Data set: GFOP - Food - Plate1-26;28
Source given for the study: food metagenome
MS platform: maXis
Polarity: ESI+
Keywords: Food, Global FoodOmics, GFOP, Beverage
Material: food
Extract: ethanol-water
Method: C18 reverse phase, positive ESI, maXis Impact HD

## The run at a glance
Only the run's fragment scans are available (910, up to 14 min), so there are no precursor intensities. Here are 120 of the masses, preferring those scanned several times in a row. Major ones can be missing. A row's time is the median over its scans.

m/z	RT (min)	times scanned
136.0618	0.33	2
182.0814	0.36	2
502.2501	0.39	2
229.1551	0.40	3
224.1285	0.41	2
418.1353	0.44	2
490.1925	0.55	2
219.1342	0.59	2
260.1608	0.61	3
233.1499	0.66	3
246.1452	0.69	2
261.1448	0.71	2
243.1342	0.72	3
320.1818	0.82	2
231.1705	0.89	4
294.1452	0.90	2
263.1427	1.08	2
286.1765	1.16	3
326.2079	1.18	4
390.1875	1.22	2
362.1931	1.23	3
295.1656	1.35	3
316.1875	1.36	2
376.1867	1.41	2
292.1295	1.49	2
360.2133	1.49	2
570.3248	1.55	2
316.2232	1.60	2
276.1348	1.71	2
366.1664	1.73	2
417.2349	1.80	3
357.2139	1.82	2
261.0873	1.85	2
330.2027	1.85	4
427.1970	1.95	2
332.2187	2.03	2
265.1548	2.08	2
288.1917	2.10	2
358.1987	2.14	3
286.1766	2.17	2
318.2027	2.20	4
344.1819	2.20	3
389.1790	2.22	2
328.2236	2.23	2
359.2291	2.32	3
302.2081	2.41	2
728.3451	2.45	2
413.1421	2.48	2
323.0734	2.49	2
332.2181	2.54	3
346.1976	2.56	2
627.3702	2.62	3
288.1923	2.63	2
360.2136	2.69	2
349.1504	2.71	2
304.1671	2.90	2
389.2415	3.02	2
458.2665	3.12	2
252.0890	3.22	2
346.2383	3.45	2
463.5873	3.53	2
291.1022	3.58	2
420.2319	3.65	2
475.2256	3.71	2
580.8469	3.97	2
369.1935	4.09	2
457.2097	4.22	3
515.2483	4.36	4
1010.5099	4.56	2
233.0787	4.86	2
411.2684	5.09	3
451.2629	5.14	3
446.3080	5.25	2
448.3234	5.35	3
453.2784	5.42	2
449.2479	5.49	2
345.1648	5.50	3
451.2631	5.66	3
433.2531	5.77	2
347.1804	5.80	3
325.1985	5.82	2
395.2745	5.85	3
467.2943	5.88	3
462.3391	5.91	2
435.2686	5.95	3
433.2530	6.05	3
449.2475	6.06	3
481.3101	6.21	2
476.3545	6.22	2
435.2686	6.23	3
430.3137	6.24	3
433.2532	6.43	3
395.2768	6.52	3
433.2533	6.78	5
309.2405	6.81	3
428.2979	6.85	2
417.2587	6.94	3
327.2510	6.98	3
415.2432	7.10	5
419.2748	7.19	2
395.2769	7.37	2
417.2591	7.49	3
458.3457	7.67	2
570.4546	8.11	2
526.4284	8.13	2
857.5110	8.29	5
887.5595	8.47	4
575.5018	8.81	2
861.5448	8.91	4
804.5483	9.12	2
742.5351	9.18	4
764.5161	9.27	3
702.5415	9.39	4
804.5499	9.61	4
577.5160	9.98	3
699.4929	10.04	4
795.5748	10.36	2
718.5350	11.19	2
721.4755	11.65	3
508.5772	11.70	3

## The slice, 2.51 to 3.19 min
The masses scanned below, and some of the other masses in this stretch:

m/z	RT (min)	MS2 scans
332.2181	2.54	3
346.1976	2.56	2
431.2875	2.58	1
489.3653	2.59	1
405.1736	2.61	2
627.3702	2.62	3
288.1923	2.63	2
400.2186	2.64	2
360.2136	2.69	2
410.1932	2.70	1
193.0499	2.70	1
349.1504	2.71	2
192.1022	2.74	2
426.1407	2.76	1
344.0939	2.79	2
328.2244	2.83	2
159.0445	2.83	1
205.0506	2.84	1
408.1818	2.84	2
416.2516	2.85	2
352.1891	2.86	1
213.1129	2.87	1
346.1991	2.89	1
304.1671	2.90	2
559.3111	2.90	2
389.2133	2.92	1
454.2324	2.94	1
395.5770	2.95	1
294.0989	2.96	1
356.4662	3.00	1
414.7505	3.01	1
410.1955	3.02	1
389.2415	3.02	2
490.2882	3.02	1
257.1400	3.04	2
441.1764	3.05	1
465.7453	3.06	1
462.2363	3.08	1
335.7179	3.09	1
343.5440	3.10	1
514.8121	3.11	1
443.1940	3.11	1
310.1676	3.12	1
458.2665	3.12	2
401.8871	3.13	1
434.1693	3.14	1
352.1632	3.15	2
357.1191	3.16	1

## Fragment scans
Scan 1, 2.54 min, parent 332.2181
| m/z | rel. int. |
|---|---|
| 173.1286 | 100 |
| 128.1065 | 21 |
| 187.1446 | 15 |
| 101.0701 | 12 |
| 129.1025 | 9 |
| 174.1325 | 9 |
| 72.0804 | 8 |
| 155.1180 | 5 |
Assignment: Likely formula C15H29N3O5 ([M+H]+, ion C15H30N3O5+). Confidence 1.00. Likely class: Carboxylic acids and derivatives.
Peak formulas, by exact mass:
72.0804 C4H10N+
101.0701 C4H9N2O+
128.1065 C7H14NO+
129.1025 C6H13N2O+
155.1180 C8H15N2O+
173.1286 C8H17N2O2+
187.1446 C9H19N2O2+
Possible structures for C15H29N3O5 [M+H]+ (probability):
19% Thr-Val-Ile, CCC(C)C(NC(=O)C(NC(=O)C(N)C(C)O)C(C)C)C(=O)O
17% Thr-Val-Leu, CC(C)CC(NC(=O)C(NC(=O)C(N)C(C)O)C(C)C)C(=O)O
64% none of these

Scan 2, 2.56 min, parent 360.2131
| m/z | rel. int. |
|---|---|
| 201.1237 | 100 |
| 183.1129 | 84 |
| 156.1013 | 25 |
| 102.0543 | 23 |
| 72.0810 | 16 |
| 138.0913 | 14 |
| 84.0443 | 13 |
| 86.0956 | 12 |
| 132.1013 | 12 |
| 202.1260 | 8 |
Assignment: Tentatively Glu-Val-Leu, CC(C)CC(NC(=O)C(NC(=O)C(N)CCC(=O)O)C(C)C)C(=O)O or a related isomer (C16H29N3O6, [M+H]+). Confidence 0.52.
Peak formulas, by exact mass:
72.0810 C4H10N+
84.0443 C4H6NO+
86.0956 C5H12N+
102.0543 C4H8NO2+
132.1013 C6H14NO2+
138.0913 C8H12NO+
156.1013 C8H14NO2+
183.1129 C9H15N2O2+
201.1237 C9H17N2O3+
Possible structures for C16H29N3O6 [M+H]+ (probability):
32% Glu-Val-Leu, CC(C)CC(NC(=O)C(NC(=O)C(N)CCC(=O)O)C(C)C)C(=O)O
11% Glu-Val-Ile, CCC(C)C(NC(=O)C(NC(=O)C(N)CCC(=O)O)C(C)C)C(=O)O
57% none of these

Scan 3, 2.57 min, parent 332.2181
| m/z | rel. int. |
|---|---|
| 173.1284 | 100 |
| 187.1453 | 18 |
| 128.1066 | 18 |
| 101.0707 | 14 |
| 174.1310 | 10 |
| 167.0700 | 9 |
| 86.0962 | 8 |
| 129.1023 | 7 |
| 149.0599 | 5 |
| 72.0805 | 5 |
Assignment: Likely formula C15H29N3O5 ([M+H]+, ion C15H30N3O5+). A better scan would help confirm this. Confidence 0.91.
Peak formulas, by exact mass:
72.0805 C4H10N+
86.0962 C5H12N+
101.0707 C4H9N2O+
128.1066 C7H14NO+
129.1023 C6H13N2O+
149.0599 C9H9O2+
167.0700 C9H11O3+
173.1284 C8H17N2O2+
187.1453 C9H19N2O2+

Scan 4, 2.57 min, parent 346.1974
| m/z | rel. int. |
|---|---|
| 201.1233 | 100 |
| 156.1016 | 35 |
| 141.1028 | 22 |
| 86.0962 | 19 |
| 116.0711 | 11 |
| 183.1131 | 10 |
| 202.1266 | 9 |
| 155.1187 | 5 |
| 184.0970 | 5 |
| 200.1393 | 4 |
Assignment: Tentatively Asp-Leu-Val, CC(C)CC(NC(=O)C(N)CC(=O)O)C(=O)NC(C(=O)O)C(C)C or a related isomer (C15H27N3O6, [M+H]+). Confidence 0.51.
Peak formulas, by exact mass:
86.0962 C5H12N+
116.0711 C5H10NO2+
141.1028 C7H13N2O+
155.1187 C8H15N2O+
156.1016 C8H14NO2+
183.1131 C9H15N2O2+
184.0970 C9H14NO3+
200.1393 C9H18N3O2+
201.1233 C9H17N2O3+
Possible structures for C15H27N3O6 [M+H]+ (probability):
8% Asp-Leu-Val, CC(C)CC(NC(=O)C(N)CC(=O)O)C(=O)NC(C(=O)O)C(C)C
7% Asp-Ile-Val, CCC(C)C(NC(=O)C(N)CC(=O)O)C(=O)NC(C(=O)O)C(C)C
85% none of these

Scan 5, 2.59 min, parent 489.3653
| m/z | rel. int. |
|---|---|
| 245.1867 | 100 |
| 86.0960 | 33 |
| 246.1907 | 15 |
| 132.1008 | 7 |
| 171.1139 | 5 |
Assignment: Formula C12H24N2O3, ion [2M+H]+. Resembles Leucylleucine (CC(C)CC(NC(=O)C(N)CC(C)C)C(=O)O) but not peak for peak; possibly an isomer.
Peak formulas, by exact mass:
86.0960 C5H12N+
132.1008 C6H14NO2+

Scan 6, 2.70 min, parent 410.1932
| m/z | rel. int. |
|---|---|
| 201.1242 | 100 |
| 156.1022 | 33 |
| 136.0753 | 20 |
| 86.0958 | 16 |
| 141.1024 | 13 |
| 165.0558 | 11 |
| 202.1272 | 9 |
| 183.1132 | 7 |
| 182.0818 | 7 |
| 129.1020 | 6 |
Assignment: Likely formula C19H27N3O7 ([M+H]+, ion C19H28N3O7+). Confidence 0.91. Likely class: Polypeptides.
Peak formulas, by exact mass:
86.0958 C5H12N+
129.1020 C6H13N2O+
136.0753 C8H10NO+
141.1024 C7H13N2O+
156.1022 C8H14NO2+
165.0558 C9H9O3+
182.0818 C9H12NO3+
183.1132 C9H15N2O2+
201.1242 C9H17N2O3+

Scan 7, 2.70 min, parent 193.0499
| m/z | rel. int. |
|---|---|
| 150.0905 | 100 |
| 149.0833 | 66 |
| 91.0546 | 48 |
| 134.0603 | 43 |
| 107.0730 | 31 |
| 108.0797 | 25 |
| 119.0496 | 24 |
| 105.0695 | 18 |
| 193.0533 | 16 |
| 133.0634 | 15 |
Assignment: Likely formula C10H8O4 ([M+H]+, ion C10H9O4+).

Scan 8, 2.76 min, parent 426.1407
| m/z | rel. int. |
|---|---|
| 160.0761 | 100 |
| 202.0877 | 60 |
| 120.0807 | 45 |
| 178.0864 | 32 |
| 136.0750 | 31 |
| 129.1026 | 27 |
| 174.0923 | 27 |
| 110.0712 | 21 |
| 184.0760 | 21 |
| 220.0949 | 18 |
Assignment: Unknown.

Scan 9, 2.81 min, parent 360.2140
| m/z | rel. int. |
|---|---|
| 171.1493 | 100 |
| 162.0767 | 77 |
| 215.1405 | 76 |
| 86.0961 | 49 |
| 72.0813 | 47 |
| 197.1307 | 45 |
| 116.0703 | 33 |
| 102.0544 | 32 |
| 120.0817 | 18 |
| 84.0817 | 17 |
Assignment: Likely formula C16H29N3O6 ([M+H]+, ion C16H30N3O6+). Confidence 0.94.
Peak formulas, by exact mass:
72.0813 C4H10N+
84.0817 C5H10N+
86.0961 C5H12N+
102.0544 C4H8NO2+
116.0703 C5H10NO2+
120.0817 C8H10N+
162.0767 C6H12NO4+
171.1493 C9H19N2O+
197.1307 C15H17+

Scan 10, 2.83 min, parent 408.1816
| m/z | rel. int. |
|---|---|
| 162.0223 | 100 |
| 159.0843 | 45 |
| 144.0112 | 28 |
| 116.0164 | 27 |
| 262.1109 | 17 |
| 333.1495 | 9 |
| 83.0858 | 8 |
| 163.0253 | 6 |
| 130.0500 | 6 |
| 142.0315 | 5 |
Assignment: Likely formula C16H29N3O7S ([M+H]+, ion C16H30N3O7S+). Confidence 0.97. Likely class: Carboxylic acids and derivatives.
Peak formulas, by exact mass:
83.0858 C6H11+
116.0164 C4H6NOS+
130.0500 C5H8NO3+
142.0315 C6H8NOS+
144.0112 C5H6NO2S+
159.0843 C8H15OS+
162.0223 C5H8NO3S+
262.1109 C11H20NO4S+
333.1495 C14H25N2O5S+ (loss of C2H5NO2)

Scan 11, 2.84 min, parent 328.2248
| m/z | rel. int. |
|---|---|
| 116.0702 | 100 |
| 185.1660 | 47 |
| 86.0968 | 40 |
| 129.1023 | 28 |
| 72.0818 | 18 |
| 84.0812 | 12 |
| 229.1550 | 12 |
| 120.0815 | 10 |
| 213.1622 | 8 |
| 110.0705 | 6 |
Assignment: Likely formula C16H29N3O4 ([M+H]+, ion C16H30N3O4+). Confidence 0.96. Likely class: Carboxylic acids and derivatives.
Peak formulas, by exact mass:
72.0818 C4H10N+
84.0812 C5H10N+
86.0968 C5H12N+
110.0705 C5H8N3+
116.0702 C5H10NO2+
120.0815 C8H10N+
129.1023 C6H13N2O+
185.1660 C10H21N2O+
229.1550 C11H21N2O3+ (loss of C5H9NO)
Possible structures for C16H29N3O4 [M+H]+ (probability):
10% Ile-Val-Pro, CCC(C)C(N)C(=O)NC(C(=O)N1CCCC1C(=O)O)C(C)C
8% Val-Ile-Pro, CCC(C)C(NC(=O)C(N)C(C)C)C(=O)N1CCCC1C(=O)O
6% Leu-Val-Pro, CC(C)CC(N)C(=O)NC(C(=O)N1CCCC1C(=O)O)C(C)C
4% Val-Leu-Pro, CC(C)CC(NC(=O)C(N)C(C)C)C(=O)N1CCCC1C(=O)O
72% none of these

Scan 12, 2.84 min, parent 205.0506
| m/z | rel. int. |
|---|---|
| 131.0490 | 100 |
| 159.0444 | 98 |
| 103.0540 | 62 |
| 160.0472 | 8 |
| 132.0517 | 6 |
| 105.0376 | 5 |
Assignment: Likely formula C11H8O4 ([M+H]+, ion C11H9O4+). Confidence 0.98.
Peak formulas, by exact mass:
103.0540 C8H7+
131.0490 C9H7O+ (loss of C2H2O3)
159.0444 C10H7O2+ (loss of CH2O2)
Possible structures for C11H8O4 [M+H]+ (probability):
35% 2-(2-oxochromen-8-yl)acetic acid, O=C(O)Cc1cccc2ccc(=O)oc12
4% 2-(1-oxoisochromen-3-yl)acetic acid, O=C(O)Cc1cc2ccccc2c(=O)o1
3% Spirodilactone, O=C1CCC2(O1)OC(=O)c1ccccc12
58% none of these

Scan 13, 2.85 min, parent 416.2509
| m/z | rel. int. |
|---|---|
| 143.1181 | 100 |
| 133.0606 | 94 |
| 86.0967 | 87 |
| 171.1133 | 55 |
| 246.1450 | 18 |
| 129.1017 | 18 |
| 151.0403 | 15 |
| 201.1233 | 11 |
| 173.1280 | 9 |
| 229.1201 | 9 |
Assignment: Likely formula C18H33N5O6 ([M+H]+, ion C18H34N5O6+). Confidence 0.90.
Peak formulas, by exact mass:
86.0967 C5H12N+
129.1017 C6H13N2O+
133.0606 C4H9N2O3+
143.1181 C7H15N2O+
151.0403 C8H7O3+
171.1133 C8H15N2O2+
173.1280 C8H17N2O2+
201.1233 C9H17N2O3+
246.1450 C10H20N3O4+

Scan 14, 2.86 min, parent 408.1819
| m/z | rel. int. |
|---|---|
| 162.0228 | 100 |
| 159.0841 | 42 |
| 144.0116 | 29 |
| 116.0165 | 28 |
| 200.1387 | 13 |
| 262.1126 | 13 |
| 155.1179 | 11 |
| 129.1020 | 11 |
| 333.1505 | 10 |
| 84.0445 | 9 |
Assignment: Likely formula C16H29N3O7S ([M+H]+, ion C16H30N3O7S+). Confidence 0.74. Likely class: Carboxylic acids and derivatives.
Peak formulas, by exact mass:
84.0445 C4H6NO+
116.0165 C4H6NOS+
129.1020 C6H13N2O+
144.0116 C5H6NO2S+
155.1179 C8H15N2O+
159.0841 C8H15OS+
162.0228 C5H8NO3S+
200.1387 C9H18N3O2+
333.1505 C14H25N2O5S+ (loss of C2H5NO2)

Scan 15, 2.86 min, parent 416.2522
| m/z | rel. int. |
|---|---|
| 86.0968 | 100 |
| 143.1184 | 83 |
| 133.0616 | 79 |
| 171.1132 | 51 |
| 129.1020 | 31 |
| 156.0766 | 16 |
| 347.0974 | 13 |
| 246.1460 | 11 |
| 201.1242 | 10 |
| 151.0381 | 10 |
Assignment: Likely formula C18H33N5O6 ([M+H]+, ion C18H34N5O6+). A better scan would help confirm this. Confidence 0.89.
Peak formulas, by exact mass:
86.0968 C5H12N+
129.1020 C6H13N2O+
133.0616 C4H9N2O3+
143.1184 C7H15N2O+
151.0381 C8H7O3+
156.0766 C6H10N3O2+
171.1132 C8H15N2O2+
201.1242 C9H17N2O3+

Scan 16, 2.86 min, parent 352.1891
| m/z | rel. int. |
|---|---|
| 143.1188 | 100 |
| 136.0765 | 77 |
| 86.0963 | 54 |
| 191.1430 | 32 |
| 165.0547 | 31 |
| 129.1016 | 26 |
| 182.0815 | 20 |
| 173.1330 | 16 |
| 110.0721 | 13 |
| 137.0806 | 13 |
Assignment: Likely formula C17H25N3O5 ([M+H]+, ion C17H26N3O5+). Confidence 0.95.
Peak formulas, by exact mass:
86.0963 C5H12N+
110.0721 C5H8N3+
129.1016 C6H13N2O+
136.0765 C8H10NO+
143.1188 C7H15N2O+
165.0547 C9H9O3+
173.1330 C13H17+
182.0815 C9H12NO3+
191.1430 C13H19O+
Possible structures for C17H25N3O5 [M+H]+ (probability):
8% Gly-Leu-Tyr, CC(C)CC(NC(=O)CN)C(=O)NC(Cc1ccc(O)cc1)C(=O)O
5% Leu-Gly-Tyr, CC(C)CC(N)C(=O)NCC(=O)NC(Cc1ccc(O)cc1)C(=O)O
87% none of these

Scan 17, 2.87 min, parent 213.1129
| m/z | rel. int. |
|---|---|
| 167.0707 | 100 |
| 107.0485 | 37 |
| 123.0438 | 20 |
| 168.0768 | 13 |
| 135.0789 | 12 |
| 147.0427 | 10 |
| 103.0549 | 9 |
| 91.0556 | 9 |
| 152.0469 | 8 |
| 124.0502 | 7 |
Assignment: Likely formula C11H16O4 ([M+H]+, ion C11H17O4+). Confidence 0.99. Likely class: Phenols.
Peak formulas, by exact mass:
91.0556 C7H7+
103.0549 C8H7+
107.0485 C7H7O+
123.0438 C7H7O2+ (loss of C4H10O2)
135.0789 C9H11O+ (loss of C2H6O3)
147.0427 C9H7O2+
167.0707 C9H11O3+ (loss of C2H6O)

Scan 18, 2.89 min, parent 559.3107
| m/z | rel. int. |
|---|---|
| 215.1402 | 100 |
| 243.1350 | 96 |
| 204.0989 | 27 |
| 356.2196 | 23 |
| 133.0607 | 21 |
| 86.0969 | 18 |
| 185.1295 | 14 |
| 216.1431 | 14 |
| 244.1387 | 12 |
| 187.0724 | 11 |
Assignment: Likely formula C24H42N6O9 ([M+H]+, ion C24H43N6O9+). Confidence 1.00.
Peak formulas, by exact mass:
86.0969 C5H12N+
133.0607 C4H9N2O3+
185.1295 C9H17N2O2+

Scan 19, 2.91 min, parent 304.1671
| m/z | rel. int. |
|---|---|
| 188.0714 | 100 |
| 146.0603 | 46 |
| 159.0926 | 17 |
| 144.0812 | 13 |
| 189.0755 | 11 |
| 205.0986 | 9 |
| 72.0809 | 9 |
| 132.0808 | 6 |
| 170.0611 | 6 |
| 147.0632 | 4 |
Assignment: Tentatively Val-trp, CC(C)C(N)C(=O)NC(Cc1c[nH]c2ccccc12)C(=O)O or a related isomer (C16H21N3O3, [M+H]+). Confidence 0.63. Likely class: Carboxylic acids and derivatives.
Peak formulas, by exact mass:
72.0809 C4H10N+
132.0808 C9H10N+
144.0812 C10H10N+
146.0603 C9H8NO+
159.0926 C10H11N2+
170.0611 C11H8NO+
188.0714 C11H10NO2+
205.0986 C11H13N2O2+ (loss of C5H9NO)

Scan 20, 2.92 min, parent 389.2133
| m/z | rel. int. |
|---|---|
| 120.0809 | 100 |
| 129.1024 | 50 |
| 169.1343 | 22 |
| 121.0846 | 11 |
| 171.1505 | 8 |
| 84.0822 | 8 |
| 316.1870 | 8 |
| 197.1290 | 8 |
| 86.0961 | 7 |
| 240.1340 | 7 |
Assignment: Fragments with one fitting formula: 86.0961 C5H12N+, 84.0822 C5H10N+.

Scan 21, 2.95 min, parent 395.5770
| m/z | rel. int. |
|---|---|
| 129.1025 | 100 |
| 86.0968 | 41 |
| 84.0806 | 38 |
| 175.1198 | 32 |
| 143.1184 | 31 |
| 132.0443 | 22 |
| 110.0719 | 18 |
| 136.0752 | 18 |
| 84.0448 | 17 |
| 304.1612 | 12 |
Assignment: Fragments with one fitting formula: 86.0968 C5H12N+, 84.0806 C5H10N+, 84.0448 C4H6NO+.

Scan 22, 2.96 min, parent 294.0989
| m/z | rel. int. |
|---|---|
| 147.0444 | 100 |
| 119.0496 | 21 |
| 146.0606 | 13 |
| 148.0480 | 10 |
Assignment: Likely formula C14H15NO6 ([M+H]+, ion C14H16NO6+). Confidence 0.97.
Peak formulas, by exact mass:
119.0496 C8H7O+
146.0606 C9H8NO+
147.0444 C9H7O2+
Possible structures for C14H15NO6 [M+H]+ (probability):
15% O=C(O)CCC(NC(=O)C=Cc1ccc(O)cc1)C(=O)O
85% none of these

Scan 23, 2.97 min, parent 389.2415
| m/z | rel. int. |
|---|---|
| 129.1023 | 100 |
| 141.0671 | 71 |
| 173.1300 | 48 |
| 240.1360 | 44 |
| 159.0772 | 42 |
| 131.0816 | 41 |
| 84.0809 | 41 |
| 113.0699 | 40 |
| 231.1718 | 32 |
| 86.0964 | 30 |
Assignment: Ion formula probably C17H33N4O6+. A better scan would help confirm this. Confidence 0.71.
Peak formulas, by exact mass:
84.0809 C5H10N+
86.0964 C5H12N+
113.0699 C5H9N2O+
129.1023 C6H13N2O+
131.0816 C5H11N2O2+
141.0671 C6H9N2O2+
159.0772 C6H11N2O3+
173.1300 C8H17N2O2+

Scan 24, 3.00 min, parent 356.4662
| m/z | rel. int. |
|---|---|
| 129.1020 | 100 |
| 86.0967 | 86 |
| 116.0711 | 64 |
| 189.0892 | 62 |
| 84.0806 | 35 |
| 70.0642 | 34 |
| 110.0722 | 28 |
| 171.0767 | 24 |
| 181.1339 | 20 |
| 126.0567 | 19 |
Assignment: Fragments with one fitting formula: 116.0711 C5H10NO2+, 86.0967 C5H12N+, 84.0806 C5H10N+, 70.0642 C4H8N+.

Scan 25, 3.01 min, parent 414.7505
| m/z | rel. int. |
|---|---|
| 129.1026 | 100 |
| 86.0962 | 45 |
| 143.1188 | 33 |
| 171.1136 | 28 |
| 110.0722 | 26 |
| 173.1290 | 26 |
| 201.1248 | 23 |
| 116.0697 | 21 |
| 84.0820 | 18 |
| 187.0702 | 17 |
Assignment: Fragments with one fitting formula: 116.0697 C5H10NO2+, 86.0962 C5H12N+, 84.0820 C5H10N+.

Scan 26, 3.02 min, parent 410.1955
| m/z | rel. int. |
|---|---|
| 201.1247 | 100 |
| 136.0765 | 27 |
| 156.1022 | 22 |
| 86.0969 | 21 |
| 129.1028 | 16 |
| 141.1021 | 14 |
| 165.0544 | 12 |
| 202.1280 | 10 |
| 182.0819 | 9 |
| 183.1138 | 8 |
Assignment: Likely formula C19H27N3O7 ([M+H]+, ion C19H28N3O7+). Confidence 0.92. Likely class: Polypeptides.
Peak formulas, by exact mass:
86.0969 C5H12N+
129.1028 C6H13N2O+
136.0765 C8H10NO+
141.1021 C7H13N2O+
156.1022 C8H14NO2+
165.0544 C9H9O3+
182.0819 C9H12NO3+
183.1138 C9H15N2O2+

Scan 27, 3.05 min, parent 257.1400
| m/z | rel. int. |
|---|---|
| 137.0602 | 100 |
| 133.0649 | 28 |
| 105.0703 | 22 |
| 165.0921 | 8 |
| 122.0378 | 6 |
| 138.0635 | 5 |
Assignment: Likely formula C13H20O5 ([M+H]+, ion C13H21O5+). Confidence 0.96. Likely class: Phenol ethers.
Peak formulas, by exact mass:
105.0703 C8H9+
133.0649 C9H9O+
137.0602 C8H9O2+
165.0921 C10H13O2+ (loss of C3H8O3)
Possible structures for C13H20O5 [M+H]+ (probability):
22% 2-[4-(3-Hydroxypropyl)-2-methoxyphenoxy]-1,3-propanediol, COc1cc(CCCO)ccc1OC(CO)CO
78% none of these

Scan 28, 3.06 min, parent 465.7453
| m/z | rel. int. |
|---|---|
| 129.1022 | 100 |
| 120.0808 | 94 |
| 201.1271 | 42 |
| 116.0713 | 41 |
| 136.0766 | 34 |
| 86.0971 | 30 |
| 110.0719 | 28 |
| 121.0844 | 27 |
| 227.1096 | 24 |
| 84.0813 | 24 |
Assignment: Fragments with one fitting formula: 116.0713 C5H10NO2+, 86.0971 C5H12N+, 84.0813 C5H10N+.

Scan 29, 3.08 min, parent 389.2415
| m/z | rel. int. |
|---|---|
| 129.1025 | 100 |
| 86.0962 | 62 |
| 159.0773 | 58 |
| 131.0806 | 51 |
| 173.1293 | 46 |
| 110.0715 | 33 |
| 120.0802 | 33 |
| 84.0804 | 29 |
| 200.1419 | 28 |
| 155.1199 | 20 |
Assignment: Fragments with one fitting formula: 86.0962 C5H12N+, 84.0804 C5H10N+. Tentative formulas, best first: C22H33N2O4+, score 0.12.

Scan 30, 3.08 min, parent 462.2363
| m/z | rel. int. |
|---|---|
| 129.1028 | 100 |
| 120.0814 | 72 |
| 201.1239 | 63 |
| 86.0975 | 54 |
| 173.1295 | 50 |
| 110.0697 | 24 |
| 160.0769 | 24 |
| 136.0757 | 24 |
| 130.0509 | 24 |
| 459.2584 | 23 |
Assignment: Fragments with one fitting formula: 86.0975 C5H12N+.

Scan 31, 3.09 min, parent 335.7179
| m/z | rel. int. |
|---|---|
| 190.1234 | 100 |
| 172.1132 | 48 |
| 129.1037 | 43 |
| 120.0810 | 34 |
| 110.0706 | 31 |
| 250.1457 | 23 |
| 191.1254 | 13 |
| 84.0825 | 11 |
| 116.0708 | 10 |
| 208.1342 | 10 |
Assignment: Fragments with one fitting formula: 129.1037 C6H13N2O+, 116.0708 C5H10NO2+, 84.0825 C5H10N+.

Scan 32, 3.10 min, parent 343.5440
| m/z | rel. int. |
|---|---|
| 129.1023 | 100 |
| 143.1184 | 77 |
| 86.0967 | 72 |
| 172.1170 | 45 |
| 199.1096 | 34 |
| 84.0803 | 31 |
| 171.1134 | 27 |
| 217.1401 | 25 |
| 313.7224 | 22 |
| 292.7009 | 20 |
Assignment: Fragments with one fitting formula: 86.0967 C5H12N+, 84.0803 C5H10N+.

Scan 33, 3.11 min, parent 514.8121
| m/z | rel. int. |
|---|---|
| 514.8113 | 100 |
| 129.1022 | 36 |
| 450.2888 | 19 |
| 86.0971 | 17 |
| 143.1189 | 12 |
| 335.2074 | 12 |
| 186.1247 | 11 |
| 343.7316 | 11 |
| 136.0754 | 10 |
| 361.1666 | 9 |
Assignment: Fragments with one fitting formula: 86.0971 C5H12N+.

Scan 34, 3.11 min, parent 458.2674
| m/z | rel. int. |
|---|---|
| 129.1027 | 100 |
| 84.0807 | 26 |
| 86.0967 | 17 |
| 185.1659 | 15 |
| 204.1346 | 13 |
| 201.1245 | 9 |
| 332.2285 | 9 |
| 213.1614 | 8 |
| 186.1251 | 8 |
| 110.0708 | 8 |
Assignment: Fragments with one fitting formula: 86.0967 C5H12N+, 84.0807 C5H10N+. Tentative formulas, best first: C22H40N3O5S+, score 0.09.

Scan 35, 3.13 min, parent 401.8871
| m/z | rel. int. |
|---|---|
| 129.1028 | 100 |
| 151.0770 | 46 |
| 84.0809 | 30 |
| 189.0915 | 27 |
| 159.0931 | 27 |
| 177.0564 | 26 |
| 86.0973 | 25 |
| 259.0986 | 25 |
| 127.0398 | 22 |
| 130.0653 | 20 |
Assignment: Fragments with one fitting formula: 86.0973 C5H12N+, 84.0809 C5H10N+.

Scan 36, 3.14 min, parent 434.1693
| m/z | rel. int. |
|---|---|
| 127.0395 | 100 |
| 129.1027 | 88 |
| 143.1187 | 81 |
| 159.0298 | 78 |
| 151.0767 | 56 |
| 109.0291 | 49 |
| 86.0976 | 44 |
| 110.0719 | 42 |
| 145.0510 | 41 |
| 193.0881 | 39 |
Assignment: Fragments with one fitting formula: 86.0976 C5H12N+. Tentative formulas, best first: C24H24N3O5+, score 0.09.

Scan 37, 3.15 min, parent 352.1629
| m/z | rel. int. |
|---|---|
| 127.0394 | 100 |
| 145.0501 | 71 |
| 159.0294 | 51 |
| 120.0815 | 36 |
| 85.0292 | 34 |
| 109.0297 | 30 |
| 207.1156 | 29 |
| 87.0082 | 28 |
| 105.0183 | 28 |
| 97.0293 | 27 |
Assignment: The ion is C14H26NO9+. Confidence 1.00.
Peak formulas, by exact mass:
85.0292 C4H5O2+
87.0082 C3H3O3+
97.0293 C5H5O2+
105.0183 C3H5O4+
109.0297 C6H5O2+
127.0394 C6H7O3+
145.0501 C6H9O4+
159.0294 C6H7O5+

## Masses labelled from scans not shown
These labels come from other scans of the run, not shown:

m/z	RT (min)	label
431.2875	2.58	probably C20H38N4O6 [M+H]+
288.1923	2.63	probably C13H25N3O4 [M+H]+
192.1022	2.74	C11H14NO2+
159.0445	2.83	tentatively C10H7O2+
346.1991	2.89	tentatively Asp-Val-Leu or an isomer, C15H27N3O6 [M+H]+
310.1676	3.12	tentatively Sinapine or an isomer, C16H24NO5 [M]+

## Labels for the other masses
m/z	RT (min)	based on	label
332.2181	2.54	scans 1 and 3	probably C15H29N3O5 [M+H]+
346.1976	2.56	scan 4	tentatively Asp-Leu-Val or an isomer, C15H27N3O6 [M+H]+
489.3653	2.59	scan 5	tentatively Leucylleucine or an isomer, C12H24N2O3 [2M+H]+
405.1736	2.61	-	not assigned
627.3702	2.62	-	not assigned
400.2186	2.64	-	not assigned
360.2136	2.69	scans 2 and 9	tentatively Glu-Val-Leu or an isomer, C16H29N3O6 [M+H]+
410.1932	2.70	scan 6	probably C19H27N3O7 [M+H]+
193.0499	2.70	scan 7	probably C10H8O4 [M+H]+
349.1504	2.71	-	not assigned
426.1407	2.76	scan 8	not assigned
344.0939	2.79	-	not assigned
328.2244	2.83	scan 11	probably C16H29N3O4 [M+H]+
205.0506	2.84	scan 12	probably C11H8O4 [M+H]+
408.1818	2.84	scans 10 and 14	probably C16H29N3O7S [M+H]+
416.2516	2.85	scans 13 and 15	probably C18H33N5O6 [M+H]+
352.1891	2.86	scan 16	probably C17H25N3O5 [M+H]+
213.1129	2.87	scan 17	probably C11H16O4 [M+H]+
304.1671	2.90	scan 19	tentatively Val-trp or an isomer, C16H21N3O3 [M+H]+
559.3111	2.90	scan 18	probably C24H42N6O9 [M+H]+
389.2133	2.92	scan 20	not assigned
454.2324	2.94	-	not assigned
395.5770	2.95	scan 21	not assigned
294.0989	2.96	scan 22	probably C14H15NO6 [M+H]+
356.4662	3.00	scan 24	not assigned
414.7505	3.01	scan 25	not assigned
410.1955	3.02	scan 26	probably C19H27N3O7 [M+H]+
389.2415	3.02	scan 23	tentatively C17H33N4O6+
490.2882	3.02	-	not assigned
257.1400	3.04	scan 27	probably C13H20O5 [M+H]+
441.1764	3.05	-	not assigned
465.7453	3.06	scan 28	not assigned
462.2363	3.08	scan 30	not assigned
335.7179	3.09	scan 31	not assigned
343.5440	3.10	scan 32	not assigned
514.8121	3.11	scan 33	not assigned
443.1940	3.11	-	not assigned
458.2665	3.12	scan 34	not assigned
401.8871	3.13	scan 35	not assigned
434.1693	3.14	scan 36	not assigned
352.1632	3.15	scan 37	C14H26NO9+
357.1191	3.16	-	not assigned